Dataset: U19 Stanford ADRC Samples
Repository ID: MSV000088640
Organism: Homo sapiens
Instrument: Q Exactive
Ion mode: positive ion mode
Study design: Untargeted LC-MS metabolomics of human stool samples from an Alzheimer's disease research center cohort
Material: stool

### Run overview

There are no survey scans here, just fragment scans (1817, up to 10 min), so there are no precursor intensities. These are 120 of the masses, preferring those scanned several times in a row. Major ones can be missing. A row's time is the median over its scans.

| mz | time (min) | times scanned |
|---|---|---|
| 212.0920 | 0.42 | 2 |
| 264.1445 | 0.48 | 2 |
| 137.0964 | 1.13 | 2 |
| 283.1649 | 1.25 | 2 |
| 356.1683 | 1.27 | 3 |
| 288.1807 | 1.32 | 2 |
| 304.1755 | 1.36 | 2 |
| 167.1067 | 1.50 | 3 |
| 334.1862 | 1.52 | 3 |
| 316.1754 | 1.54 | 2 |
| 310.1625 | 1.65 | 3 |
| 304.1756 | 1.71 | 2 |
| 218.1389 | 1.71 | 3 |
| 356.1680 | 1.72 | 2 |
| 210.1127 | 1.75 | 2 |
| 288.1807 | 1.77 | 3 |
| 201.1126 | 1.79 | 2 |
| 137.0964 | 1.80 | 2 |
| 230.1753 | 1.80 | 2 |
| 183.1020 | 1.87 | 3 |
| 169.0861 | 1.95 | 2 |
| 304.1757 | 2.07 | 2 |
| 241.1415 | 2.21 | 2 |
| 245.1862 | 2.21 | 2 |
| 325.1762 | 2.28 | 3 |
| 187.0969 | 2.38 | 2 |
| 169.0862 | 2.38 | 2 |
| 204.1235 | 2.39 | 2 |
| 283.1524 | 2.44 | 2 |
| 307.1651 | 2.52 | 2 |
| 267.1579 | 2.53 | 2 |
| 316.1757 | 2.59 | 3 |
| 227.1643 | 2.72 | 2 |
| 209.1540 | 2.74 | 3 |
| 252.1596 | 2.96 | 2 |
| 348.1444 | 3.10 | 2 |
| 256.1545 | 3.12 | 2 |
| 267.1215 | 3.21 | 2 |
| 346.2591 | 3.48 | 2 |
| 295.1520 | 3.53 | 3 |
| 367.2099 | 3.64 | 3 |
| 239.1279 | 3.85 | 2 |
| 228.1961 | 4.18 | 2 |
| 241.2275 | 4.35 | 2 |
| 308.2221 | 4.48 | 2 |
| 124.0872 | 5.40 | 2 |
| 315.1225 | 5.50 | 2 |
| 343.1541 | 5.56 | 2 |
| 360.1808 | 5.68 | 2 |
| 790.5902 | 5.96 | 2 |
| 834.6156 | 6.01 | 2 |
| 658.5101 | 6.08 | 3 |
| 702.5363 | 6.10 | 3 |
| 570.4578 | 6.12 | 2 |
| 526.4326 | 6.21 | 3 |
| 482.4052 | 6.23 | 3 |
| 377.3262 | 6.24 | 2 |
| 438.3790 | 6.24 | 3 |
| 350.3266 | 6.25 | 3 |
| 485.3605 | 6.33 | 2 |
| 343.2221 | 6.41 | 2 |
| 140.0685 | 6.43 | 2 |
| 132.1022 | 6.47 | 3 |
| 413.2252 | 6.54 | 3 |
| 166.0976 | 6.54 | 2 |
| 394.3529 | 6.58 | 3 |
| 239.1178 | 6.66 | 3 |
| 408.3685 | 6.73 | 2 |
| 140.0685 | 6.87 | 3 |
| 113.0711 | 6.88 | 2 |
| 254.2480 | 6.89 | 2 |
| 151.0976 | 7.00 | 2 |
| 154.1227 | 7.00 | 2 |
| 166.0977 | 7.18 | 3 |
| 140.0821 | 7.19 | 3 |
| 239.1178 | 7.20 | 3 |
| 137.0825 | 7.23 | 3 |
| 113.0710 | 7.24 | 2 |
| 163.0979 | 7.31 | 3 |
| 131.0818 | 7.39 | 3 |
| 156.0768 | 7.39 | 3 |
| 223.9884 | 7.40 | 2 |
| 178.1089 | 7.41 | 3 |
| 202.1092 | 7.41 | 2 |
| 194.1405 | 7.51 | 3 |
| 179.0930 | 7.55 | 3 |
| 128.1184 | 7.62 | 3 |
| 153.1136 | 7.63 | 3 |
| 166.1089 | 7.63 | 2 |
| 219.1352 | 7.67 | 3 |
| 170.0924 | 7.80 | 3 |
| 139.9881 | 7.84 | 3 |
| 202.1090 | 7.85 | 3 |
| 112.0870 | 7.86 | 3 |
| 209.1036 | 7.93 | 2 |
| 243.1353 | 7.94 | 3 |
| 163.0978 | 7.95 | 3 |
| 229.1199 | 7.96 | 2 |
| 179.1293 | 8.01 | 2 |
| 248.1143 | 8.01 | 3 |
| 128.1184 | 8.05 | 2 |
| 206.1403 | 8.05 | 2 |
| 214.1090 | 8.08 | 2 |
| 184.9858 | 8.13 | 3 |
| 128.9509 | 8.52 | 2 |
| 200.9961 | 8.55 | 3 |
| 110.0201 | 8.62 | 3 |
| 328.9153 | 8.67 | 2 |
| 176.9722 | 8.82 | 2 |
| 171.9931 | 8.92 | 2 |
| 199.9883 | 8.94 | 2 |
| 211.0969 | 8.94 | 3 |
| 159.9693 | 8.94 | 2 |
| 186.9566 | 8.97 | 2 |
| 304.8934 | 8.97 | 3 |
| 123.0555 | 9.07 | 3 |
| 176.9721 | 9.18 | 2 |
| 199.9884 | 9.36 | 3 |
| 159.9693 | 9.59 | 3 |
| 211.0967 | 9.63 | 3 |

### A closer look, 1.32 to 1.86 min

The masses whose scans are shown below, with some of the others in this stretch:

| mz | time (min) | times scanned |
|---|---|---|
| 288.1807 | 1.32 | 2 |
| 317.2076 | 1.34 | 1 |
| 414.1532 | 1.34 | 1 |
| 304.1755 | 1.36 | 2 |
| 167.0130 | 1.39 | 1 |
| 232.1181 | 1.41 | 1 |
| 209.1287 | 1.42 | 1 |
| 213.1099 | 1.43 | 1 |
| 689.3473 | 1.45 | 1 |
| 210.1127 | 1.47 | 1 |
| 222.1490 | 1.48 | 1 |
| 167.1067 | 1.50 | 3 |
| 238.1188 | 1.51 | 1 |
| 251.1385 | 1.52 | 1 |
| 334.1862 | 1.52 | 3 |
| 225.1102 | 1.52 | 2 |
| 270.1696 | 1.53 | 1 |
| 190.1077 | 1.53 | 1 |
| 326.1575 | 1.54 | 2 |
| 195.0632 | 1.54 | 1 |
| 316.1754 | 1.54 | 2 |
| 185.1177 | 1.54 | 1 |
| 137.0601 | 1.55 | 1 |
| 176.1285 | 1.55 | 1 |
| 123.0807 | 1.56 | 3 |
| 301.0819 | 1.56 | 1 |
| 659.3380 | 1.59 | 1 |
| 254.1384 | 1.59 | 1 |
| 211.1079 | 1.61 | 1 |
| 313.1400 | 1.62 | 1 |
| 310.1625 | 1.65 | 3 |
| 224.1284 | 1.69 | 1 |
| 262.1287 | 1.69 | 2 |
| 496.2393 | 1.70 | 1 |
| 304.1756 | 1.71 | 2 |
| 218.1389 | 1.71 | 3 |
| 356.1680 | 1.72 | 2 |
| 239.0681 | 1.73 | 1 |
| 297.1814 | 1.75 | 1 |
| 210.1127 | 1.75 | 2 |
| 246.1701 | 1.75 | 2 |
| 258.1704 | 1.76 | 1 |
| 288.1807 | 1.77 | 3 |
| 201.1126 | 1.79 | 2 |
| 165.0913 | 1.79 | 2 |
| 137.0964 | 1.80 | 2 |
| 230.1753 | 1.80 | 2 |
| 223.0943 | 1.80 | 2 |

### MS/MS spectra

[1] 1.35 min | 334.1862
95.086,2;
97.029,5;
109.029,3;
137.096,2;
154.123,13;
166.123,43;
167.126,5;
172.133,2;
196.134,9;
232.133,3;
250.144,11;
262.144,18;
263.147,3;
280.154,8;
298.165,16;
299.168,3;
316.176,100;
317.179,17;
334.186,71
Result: C15H28NO7+; most likely C15H27NO7 as [M+H]+. No structure assigned. Estimated probability 0.92.
Annotated peaks: 97.029: C5H5O2+ | 154.123: C9H16NO+ | 166.123: C10H16NO+ | 196.134: C11H18NO2+ | 250.144: C14H20NO3+ | 262.144: C15H20NO3+ | 280.154: C15H22NO4+ loss of 3 H2O | 298.165: C15H24NO5+ loss of 2 H2O | 316.176: C15H26NO6+ loss of H2O | 334.186: C15H28NO7+ (precursor)

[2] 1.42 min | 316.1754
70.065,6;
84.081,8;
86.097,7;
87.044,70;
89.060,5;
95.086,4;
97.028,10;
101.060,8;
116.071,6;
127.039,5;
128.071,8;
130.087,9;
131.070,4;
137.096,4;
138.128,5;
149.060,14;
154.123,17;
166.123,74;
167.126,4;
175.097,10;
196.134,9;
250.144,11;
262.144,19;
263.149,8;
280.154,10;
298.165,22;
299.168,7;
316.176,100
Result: Appears at about the same time as scan 1, and together they fit one molecule, C15H27NO7, as [M+H]+ there and [M+H-H2O]+ here. That would make the ion C15H26NO6+.
Annotated peaks: 70.065: C4H8N+ | 84.081: C5H10N+ | 86.097: C5H12N+ | 87.044: C4H7O2+ | 89.060: C4H9O2+ | 95.086: C7H11+ | 97.028: C5H5O2+ | 101.060: C5H9O2+ | 116.071: C5H10NO2+ | 127.039: C6H7O3+ | 128.071: C6H10NO2+ | 130.087: C6H12NO2+ | 131.070: C6H11O3+ | 137.096: C9H13O+ | 138.128: C9H16N+ | 149.060: C9H9O2+ | 154.123: C9H16NO+ | 166.123: C10H16NO+ | 175.097: C8H15O4+ | 196.134: C11H18NO2+ | 250.144: C14H20NO3+ | 262.144: C15H20NO3+ loss of 3 H2O | 280.154: C15H22NO4+ loss of 2 H2O | 298.165: C15H24NO5+ loss of H2O | 316.176: C15H26NO6+ (precursor)

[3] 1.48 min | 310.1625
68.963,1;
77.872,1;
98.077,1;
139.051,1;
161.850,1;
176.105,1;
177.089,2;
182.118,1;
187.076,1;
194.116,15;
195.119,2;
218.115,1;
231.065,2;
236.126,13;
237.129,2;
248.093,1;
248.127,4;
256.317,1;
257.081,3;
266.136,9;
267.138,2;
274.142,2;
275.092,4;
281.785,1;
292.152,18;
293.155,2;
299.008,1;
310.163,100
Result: C14H25NNaO5+; most likely C14H25NO5 as [M+Na]+. No structure assigned. Estimated probability 0.92.
Annotated peaks: 176.105: C9H15NNaO+ | 177.089: C9H14NaO2+ | 182.118: C10H16NO2+ | 187.076: C12H11O2+ | 194.116: C9H17NNaO2+ | 218.115: C11H17NNaO2+ loss of C3H8O3 | 236.126: C11H19NNaO3+ loss of C3H6O2 | 248.127: C12H19NNaO3+ loss of C2H6O2 | 266.136: C12H21NNaO4+ loss of C2H4O | 292.152: C14H23NNaO4+ loss of H2O | 310.163: C14H25NNaO5+ (precursor)

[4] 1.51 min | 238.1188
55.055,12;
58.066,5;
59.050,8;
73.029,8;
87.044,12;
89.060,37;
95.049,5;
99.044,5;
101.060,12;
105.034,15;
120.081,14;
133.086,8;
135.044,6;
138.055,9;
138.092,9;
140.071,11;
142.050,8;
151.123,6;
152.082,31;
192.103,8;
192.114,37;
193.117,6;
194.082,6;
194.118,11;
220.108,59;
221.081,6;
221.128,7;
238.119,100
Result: C11H16N3O3+; most likely C11H15N3O3 as [M+H]+. No structure assigned. Estimated probability 0.81.
Annotated peaks: 55.055: C4H7+ | 58.066: C3H8N+ | 59.050: C3H7O+ | 73.029: C3H5O2+ | 87.044: C4H7O2+ | 95.049: C6H7O+ | 99.044: C5H7O2+ | 101.060: C5H9O2+ | 105.034: C7H5O+ | 120.081: C8H10N+ | 135.044: C8H7O2+ | 138.055: C7H8NO2+ | 138.092: C8H12NO+ | 140.071: C7H10NO2+ loss of C4H6N2O | 142.050: C6H8NO3+ loss of C5H8N2 | 151.123: C9H15N2+ loss of C2HNO3 | 152.082: C7H10N3O+ loss of C4H6O2 | 192.114: C10H14N3O+ loss of CH2O2 | 194.082: C10H12NO3+ loss of CH4N2 | 220.108: C11H14N3O2+ loss of H2O | 238.119: C11H16N3O3+ (precursor)

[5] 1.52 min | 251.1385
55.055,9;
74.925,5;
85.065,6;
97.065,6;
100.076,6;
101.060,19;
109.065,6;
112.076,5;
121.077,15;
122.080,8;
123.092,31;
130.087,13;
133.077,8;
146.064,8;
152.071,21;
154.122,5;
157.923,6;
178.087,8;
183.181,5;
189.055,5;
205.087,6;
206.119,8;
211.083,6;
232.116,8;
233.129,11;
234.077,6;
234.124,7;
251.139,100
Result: Ion formula C13H19N2O3+; adduct and structure open. A better scan would help confirm this. Estimated probability 0.90.
Annotated peaks: 55.055: C4H7+ | 85.065: C5H9O+ | 97.065: C6H9O+ | 100.076: C5H10NO+ | 101.060: C5H9O2+ | 109.065: C7H9O+ | 112.076: C6H10NO+ | 121.077: C7H9N2+ | 123.092: C7H11N2+ | 130.087: C6H12NO2+ | 133.077: C8H9N2+ | 152.071: C8H10NO2+ loss of C5H9NO | 154.122: C9H16NO+ loss of C4H3NO2 | 178.087: C10H12NO2+ loss of C3H7NO | 205.087: C12H13O3+ loss of CH6N2 | 206.119: C12H16NO2+ loss of CH3NO | 233.129: C13H17N2O2+ loss of H2O | 251.139: C13H19N2O3+ (precursor)

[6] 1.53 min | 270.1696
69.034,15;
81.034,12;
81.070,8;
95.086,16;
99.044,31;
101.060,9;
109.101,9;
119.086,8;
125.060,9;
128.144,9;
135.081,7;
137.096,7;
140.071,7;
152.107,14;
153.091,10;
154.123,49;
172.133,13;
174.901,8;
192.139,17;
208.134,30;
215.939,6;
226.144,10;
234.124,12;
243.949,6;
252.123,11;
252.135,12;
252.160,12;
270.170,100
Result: Best ion formula, uncertain: C14H24NO4+. Estimated probability 0.69.
Annotated peaks: 69.034: C4H5O+ | 81.034: C5H5O+ | 81.070: C6H9+ | 95.086: C7H11+ | 99.044: C5H7O2+ | 101.060: C5H9O2+ | 109.101: C8H13+ | 119.086: C9H11+ | 125.060: C7H9O2+ | 128.144: C8H18N+ | 135.081: C9H11O+ | 137.096: C9H13O+ | 140.071: C7H10NO2+ | 152.107: C9H14NO+ | 153.091: C9H13O2+ | 154.123: C9H16NO+ | 172.133: C9H18NO2+ loss of C5H6O2 | 192.139: C12H18NO+ loss of C2H6O3 | 208.134: C12H18NO2+ loss of C2H6O2 | 226.144: C12H20NO3+ loss of C2H4O | 252.135: C14H20O4+• | 252.160: C14H22NO3+ loss of H2O | 270.170: C14H24NO4+ (precursor)

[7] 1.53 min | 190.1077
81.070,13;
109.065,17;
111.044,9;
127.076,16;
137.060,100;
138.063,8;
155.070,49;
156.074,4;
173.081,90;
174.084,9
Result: Ion formula C8H16NO4+; adduct and structure open. Estimated probability 1.00.
Annotated peaks: 81.070: C6H9+ | 109.065: C7H9O+ | 111.044: C6H7O2+ | 127.076: C7H11O2+ loss of CH5NO2 | 137.060: C8H9O2+ loss of 2 H2O + NH3 | 155.070: C8H11O3+ loss of H2O + NH3 | 173.081: C8H13O4+ loss of NH3

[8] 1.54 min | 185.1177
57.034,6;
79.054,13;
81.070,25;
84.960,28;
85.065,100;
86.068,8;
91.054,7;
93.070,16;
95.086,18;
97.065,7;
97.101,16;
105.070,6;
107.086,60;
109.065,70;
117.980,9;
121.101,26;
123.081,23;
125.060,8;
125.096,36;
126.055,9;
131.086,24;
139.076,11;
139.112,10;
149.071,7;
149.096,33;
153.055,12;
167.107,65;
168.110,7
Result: Ion formula C10H17O3+; adduct and structure open. Estimated probability 0.99.
Annotated peaks: 57.034: C3H5O+ | 79.054: C6H7+ | 81.070: C6H9+ | 85.065: C5H9O+ | 91.054: C7H7+ | 93.070: C7H9+ loss of C3H8O3 | 95.086: C7H11+ loss of C3H6O3 | 97.065: C6H9O+ loss of C4H8O2 | 97.101: C7H13+ loss of C3H4O3 | 105.070: C8H9+ | 107.086: C8H11+ loss of C2H6O3 | 109.065: C7H9O+ loss of C3H8O2 | 121.101: C9H13+ loss of CH2O2 + H2O | 123.081: C8H11O+ loss of C2H6O2 | 125.060: C7H9O2+ loss of C3H8O | 125.096: C8H13O+ loss of C2H4O2 | 131.086: C10H11+ loss of 3 H2O | 139.076: C8H11O2+ loss of C2H6O | 139.112: C9H15O+ loss of CH2O2 | 149.096: C10H13O+ loss of 2 H2O | 167.107: C10H15O2+ loss of H2O

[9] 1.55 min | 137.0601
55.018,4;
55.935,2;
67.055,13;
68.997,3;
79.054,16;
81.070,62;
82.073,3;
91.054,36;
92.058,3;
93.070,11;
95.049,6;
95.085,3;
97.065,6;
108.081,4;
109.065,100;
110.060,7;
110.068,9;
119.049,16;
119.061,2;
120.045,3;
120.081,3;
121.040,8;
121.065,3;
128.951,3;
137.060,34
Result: Ion formula C8H9O2+; adduct and structure open. Estimated probability 1.00.
Annotated peaks: 55.018: C3H3O+ loss of C5H6O | 67.055: C5H7+ loss of C3H2O2 | 79.054: C6H7+ loss of C2H2O2 | 81.070: C6H9+ loss of C2O2 | 91.054: C7H7+ loss of CH2O2 | 93.070: C7H9+ loss of CO2 | 95.049: C6H7O+ loss of C2H2O | 109.065: C7H9O+ loss of CO | 119.049: C8H7O+ loss of H2O | 137.060: C8H9O2+ (precursor)

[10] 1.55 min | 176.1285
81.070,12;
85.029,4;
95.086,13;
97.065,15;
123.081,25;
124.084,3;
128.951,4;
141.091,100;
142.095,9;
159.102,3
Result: C8H18NO3+; most likely C8H14O3 as [M+NH4]+. No structure assigned. Estimated probability 0.92.
Annotated peaks: 81.070: C6H9+ | 95.086: C7H11+ | 97.065: C6H9O+ | 123.081: C8H11O+ loss of 2 H2O + NH3 | 141.091: C8H13O2+ loss of H2O + NH3

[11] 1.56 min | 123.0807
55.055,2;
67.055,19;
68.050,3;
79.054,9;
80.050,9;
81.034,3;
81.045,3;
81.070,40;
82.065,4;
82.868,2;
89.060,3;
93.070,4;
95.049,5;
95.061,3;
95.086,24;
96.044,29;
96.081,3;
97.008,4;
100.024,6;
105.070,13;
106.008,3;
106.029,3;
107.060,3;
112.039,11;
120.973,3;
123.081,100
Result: Ion formula C8H11O+; adduct and structure open. Estimated probability 0.99.
Annotated peaks: 55.055: C4H7+ loss of C4H4O | 67.055: C5H7+ loss of C3H4O | 79.054: C6H7+ loss of C2H4O | 81.034: C5H5O+ loss of C3H6 | 81.070: C6H9+ loss of C2H2O | 93.070: C7H9+ loss of CH2O | 95.049: C6H7O+ loss of C2H4 | 95.086: C7H11+ loss of CO | 105.070: C8H9+ loss of H2O | 123.081: C8H11O+ (precursor)

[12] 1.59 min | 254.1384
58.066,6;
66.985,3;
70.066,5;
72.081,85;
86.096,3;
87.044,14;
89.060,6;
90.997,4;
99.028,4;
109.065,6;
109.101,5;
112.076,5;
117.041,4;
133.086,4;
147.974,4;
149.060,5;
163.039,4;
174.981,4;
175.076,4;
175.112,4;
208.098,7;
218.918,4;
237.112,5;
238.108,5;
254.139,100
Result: Ion formula C13H20NO4+; adduct and structure open. Estimated probability 0.90.
Chance of each structure for C13H19NO4 [M+H]+: 4-[2-(dimethylamino)ethoxy]-3,5-dimethoxybenzaldehyde, COc1cc(C=O)cc(OC)c1OCCN(C)C, p=0.10 | not listed, p=0.90
Annotated peaks: 58.066: C3H8N+ | 70.066: C4H8N+ | 72.081: C4H10N+ | 87.044: C4H7O2+ | 89.060: C4H9O2+ | 109.065: C7H9O+ | 109.101: C8H13+ | 112.076: C6H10NO+ | 133.086: C6H13O3+ | 149.060: C9H9O2+ | 175.076: C11H11O2+ | 175.112: C12H15O+ loss of CH5NO3 | 208.098: C11H14NO3+ loss of C2H6O | 237.112: C13H17O4+ loss of NH3 | 238.108: C12H16NO4+ loss of CH4 | 254.139: C13H20NO4+ (precursor)

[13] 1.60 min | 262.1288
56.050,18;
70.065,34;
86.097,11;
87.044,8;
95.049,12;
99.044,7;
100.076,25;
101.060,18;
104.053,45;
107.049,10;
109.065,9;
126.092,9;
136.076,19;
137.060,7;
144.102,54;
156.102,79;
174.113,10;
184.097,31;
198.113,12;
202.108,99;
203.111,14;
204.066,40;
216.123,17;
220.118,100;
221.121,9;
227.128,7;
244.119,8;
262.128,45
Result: C11H20NO6+; most likely C11H19NO6 as [M+H]+. No structure assigned. Estimated probability 0.96.
Annotated peaks: 56.050: C3H6N+ | 70.065: C4H8N+ | 86.097: C5H12N+ | 87.044: C4H7O2+ | 95.049: C6H7O+ | 99.044: C5H7O2+ | 100.076: C5H10NO+ | 101.060: C5H9O2+ | 107.049: C7H7O+ | 109.065: C7H9O+ | 126.092: C7H12NO+ | 136.076: C8H10NO+ | 137.060: C8H9O2+ | 144.102: C7H14NO2+ | 156.102: C8H14NO2+ | 174.113: C8H16NO3+ loss of C3H4O3 | 184.097: C9H14NO3+ loss of C2H6O3 | 198.113: C10H16NO3+ loss of CH2O2 + H2O | 202.108: C9H16NO4+ loss of C2H4O2 | 216.123: C10H18NO4+ loss of CH2O2 | 220.118: C9H18NO5+ loss of C2H2O | 244.119: C11H18NO5+ loss of H2O | 262.128: C11H20NO6+ (precursor)

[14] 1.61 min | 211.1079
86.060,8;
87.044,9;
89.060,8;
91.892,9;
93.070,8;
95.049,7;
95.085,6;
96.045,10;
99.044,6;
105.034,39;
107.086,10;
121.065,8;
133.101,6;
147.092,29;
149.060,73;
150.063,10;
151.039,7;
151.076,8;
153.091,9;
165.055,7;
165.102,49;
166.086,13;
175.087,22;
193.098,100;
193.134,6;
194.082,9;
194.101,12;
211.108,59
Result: Ion formula C10H15N2O3+; adduct and structure open. Estimated probability 0.99.
Annotated peaks: 86.060: C4H8NO+ | 87.044: C4H7O2+ | 89.060: C4H9O2+ | 93.070: C7H9+ | 95.049: C6H7O+ | 95.085: C7H11+ | 96.045: C5H6NO+ | 99.044: C5H7O2+ | 105.034: C7H5O+ | 107.086: C8H11+ | 121.065: C8H9O+ loss of C2H6N2O2 | 147.092: C9H11N2+ loss of CH2O2 + H2O | 149.060: C9H9O2+ loss of CH6N2O | 151.039: C8H7O3+ loss of C2H8N2 | 151.076: C9H11O2+ loss of CH4N2O | 153.091: C9H13O2+ loss of CH2N2O | 165.055: C9H9O3+ loss of CH6N2 | 165.102: C9H13N2O+ loss of CH2O2 | 166.086: C9H12NO2+ loss of CH3NO | 175.087: C10H11N2O+ loss of 2 H2O | 193.098: C10H13N2O2+ loss of H2O | 194.082: C10H12NO3+ loss of NH3 | 211.108: C10H15N2O3+ (precursor)

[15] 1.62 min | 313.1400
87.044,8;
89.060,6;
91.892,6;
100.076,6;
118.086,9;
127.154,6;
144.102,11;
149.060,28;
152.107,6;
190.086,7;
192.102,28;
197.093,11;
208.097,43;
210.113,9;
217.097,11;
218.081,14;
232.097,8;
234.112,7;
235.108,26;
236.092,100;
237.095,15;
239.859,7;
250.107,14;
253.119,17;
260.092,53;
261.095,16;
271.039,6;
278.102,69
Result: C14H21N2O6+; most likely C14H20N2O6 as [M+H]+. No structure assigned. Estimated probability 0.81.
Annotated peaks: 87.044: C4H7O2+ | 89.060: C4H9O2+ | 100.076: C5H10NO+ | 118.086: C5H12NO2+ | 144.102: C7H14NO2+ | 149.060: C9H9O2+ | 152.107: C9H14NO+ | 190.086: C11H12NO2+ | 192.102: C11H14NO2+ | 197.093: C9H13N2O3+ | 208.097: C11H14NO3+ | 210.113: C11H16NO3+ | 217.097: C12H13N2O2+ | 218.081: C12H12NO3+ | 232.097: C13H14NO3+ | 234.112: C13H16NO3+ loss of CH5NO3 | 235.108: C12H15N2O3+ loss of C2H6O3 | 236.092: C12H14NO4+ loss of C2H7NO2 | 250.107: C13H16NO4+ loss of CH5NO2 | 253.119: C12H17N2O4+ loss of C2H4O2 | 260.092: C14H14NO4+ loss of 2 H2O + NH3 | 278.102: C14H16NO5+ loss of H2O + NH3

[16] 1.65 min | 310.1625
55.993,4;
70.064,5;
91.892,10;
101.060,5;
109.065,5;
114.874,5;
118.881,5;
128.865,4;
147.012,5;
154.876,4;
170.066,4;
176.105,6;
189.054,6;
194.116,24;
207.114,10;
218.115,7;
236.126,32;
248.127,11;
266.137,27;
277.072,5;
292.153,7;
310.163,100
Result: Ion formula C14H25NNaO5+; adduct and structure open. Estimated probability 0.96.
Annotated peaks: 101.060: C5H9O2+ | 109.065: C7H9O+ | 176.105: C9H15NNaO+ | 194.116: C9H17NNaO2+ | 218.115: C11H17NNaO2+ loss of C3H8O3 | 236.126: C11H19NNaO3+ loss of C3H6O2 | 248.127: C12H19NNaO3+ loss of C2H6O2 | 266.137: C12H21NNaO4+ loss of C2H4O | 292.153: C14H23NNaO4+ loss of H2O | 310.163: C14H25NNaO5+ (precursor)

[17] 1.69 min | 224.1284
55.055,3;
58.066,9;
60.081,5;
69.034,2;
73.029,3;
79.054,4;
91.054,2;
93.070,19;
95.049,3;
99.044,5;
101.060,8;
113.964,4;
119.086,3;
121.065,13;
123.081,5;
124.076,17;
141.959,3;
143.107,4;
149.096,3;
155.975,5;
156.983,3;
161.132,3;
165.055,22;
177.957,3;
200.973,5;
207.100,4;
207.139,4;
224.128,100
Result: Ion formula C12H18NO3+; adduct and structure open. Estimated probability 0.99.
Annotated peaks: 55.055: C4H7+ | 58.066: C3H8N+ | 60.081: C3H10N+ | 69.034: C4H5O+ | 73.029: C3H5O2+ | 79.054: C6H7+ | 91.054: C7H7+ | 93.070: C7H9+ | 95.049: C6H7O+ | 99.044: C5H7O2+ | 101.060: C5H9O2+ | 119.086: C9H11+ | 121.065: C8H9O+ | 123.081: C8H11O+ | 124.076: C7H10NO+ | 143.107: C8H15O2+ loss of C4H3NO | 149.096: C10H13O+ loss of C2H5NO2 | 165.055: C9H9O3+ loss of C3H9N | 224.128: C12H18NO3+ (precursor)

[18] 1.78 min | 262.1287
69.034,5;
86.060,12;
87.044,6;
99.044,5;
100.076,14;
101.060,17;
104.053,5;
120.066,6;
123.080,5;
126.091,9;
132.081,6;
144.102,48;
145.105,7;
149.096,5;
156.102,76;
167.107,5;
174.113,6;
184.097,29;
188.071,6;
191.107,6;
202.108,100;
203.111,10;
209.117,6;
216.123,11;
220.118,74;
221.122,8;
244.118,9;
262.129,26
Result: C11H20NO6+; most likely C11H19NO6 as [M+H]+. No structure assigned. Estimated probability 0.97.
Annotated peaks: 69.034: C4H5O+ | 86.060: C4H8NO+ | 87.044: C4H7O2+ | 99.044: C5H7O2+ | 100.076: C5H10NO+ | 101.060: C5H9O2+ | 120.066: C4H10NO3+ | 123.080: C8H11O+ | 126.091: C7H12NO+ | 132.081: C9H10N+ | 144.102: C7H14NO2+ | 149.096: C10H13O+ | 156.102: C8H14NO2+ | 167.107: C10H15O2+ loss of CH5NO4 | 174.113: C8H16NO3+ loss of C3H4O3 | 184.097: C9H14NO3+ loss of C2H6O3 | 202.108: C9H16NO4+ loss of C2H4O2 | 216.123: C10H18NO4+ loss of CH2O2 | 220.118: C9H18NO5+ loss of C2H2O | 244.118: C11H18NO5+ loss of H2O | 262.129: C11H20NO6+ (precursor)

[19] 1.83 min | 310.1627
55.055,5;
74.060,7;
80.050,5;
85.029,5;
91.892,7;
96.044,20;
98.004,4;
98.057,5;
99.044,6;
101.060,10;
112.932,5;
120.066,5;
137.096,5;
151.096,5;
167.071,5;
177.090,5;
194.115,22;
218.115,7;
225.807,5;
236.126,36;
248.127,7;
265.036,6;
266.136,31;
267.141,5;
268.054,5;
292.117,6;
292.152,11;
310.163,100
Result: Best ion formula, uncertain: C14H25NNaO5+. Estimated probability 0.76.
Annotated peaks: 55.055: C4H7+ | 74.060: C3H8NO+ | 80.050: C5H6N+ | 85.029: C4H5O2+ | 96.044: C5H6NO+ | 98.057: C3H9NNaO+ | 99.044: C5H7O2+ | 101.060: C5H9O2+ | 120.066: C4H10NO3+ | 137.096: C9H13O+ | 151.096: C6H15O4+ | 167.071: C9H11O3+ | 194.115: C9H17NNaO2+ | 218.115: C11H17NNaO2+ loss of C3H8O3 | 236.126: C11H19NNaO3+ loss of C3H6O2 | 248.127: C12H19NNaO3+ loss of C2H6O2 | 266.136: C12H21NNaO4+ loss of C2H4O | 292.152: C14H23NNaO4+ loss of H2O | 310.163: C14H25NNaO5+ (precursor)

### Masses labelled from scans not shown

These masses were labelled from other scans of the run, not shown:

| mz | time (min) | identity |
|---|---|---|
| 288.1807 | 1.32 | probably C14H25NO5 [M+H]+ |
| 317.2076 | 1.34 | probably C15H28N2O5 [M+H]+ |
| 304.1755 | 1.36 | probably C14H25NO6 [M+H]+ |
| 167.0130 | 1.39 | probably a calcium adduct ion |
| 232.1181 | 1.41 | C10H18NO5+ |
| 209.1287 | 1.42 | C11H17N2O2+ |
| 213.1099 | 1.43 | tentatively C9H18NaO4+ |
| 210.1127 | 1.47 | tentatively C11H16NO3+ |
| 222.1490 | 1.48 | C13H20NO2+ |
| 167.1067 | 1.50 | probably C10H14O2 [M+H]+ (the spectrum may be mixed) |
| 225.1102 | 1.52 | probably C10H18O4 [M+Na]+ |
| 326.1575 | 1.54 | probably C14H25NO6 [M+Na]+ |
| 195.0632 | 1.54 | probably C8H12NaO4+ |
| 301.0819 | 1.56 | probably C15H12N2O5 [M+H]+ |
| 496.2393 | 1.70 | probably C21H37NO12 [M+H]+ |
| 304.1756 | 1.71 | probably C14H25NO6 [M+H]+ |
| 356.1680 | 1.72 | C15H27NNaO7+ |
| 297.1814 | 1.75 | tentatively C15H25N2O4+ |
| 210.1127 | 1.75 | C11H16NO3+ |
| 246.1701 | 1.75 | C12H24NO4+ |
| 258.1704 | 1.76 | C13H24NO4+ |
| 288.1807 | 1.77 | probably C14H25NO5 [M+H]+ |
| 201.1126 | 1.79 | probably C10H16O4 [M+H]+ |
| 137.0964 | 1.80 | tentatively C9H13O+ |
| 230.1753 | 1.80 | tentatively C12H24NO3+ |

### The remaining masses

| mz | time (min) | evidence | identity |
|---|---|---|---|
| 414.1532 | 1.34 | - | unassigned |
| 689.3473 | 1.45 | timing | probably [2M+Na]+ of the molecule that gives 334.1862 (C15H27NO7) |
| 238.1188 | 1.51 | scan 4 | probably C11H15N3O3 [M+H]+ |
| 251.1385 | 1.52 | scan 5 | probably C13H19N2O3+ |
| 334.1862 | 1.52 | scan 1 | probably C15H27NO7 [M+H]+ |
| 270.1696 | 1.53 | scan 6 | tentatively C14H24NO4+ |
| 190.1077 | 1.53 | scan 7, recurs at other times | C8H16NO4+ (perhaps background, or a peak's tail) |
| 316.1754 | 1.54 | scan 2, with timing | probably [M+H-H2O]+ of the molecule that gives 334.1862 (C15H27NO7) |
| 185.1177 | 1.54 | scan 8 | C10H17O3+ |
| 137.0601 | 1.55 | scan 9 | C8H9O2+ |
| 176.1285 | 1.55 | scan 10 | probably C8H14O3 [M+NH4]+ |
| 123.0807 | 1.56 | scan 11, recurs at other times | C8H11O+ (perhaps background, or a peak's tail) |
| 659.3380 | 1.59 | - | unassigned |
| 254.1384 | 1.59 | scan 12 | C13H20NO4+ |
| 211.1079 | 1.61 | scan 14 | C10H15N2O3+ |
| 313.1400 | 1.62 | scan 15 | probably C14H20N2O6 [M+H]+ |
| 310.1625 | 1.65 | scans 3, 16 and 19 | probably C14H25NO5 [M+Na]+ |
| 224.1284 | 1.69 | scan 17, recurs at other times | C12H18NO3+ (perhaps background, or a peak's tail) |
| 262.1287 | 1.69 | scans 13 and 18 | probably C11H19NO6 [M+H]+ |
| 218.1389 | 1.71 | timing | probably [M+NH4]+ of the molecule that gives 201.1126 (C10H16O4) |
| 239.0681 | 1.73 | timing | probably [M+K]+ of the molecule that gives 201.1126 (C10H16O4) |
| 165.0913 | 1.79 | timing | probably [M+H-2H2O]+ of the molecule that gives 201.1126 (C10H16O4) |
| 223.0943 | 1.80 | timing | probably [M+Na]+ of the molecule that gives 201.1126 (C10H16O4) |

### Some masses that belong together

- At 1.52 min, 3 masses probably come from one molecule, C15H27NO7: 334.1862 [M+H]+, 316.1754 [M+H-H2O]+ and 689.3473 [2M+Na]+.
- At 1.79 min, 5 masses probably come from one molecule, C10H16O4: 201.1126 [M+H]+, 223.0943 [M+Na]+, 218.1389 [M+NH4]+, 239.0681 [M+K]+ and 165.0913 [M+H-2H2O]+.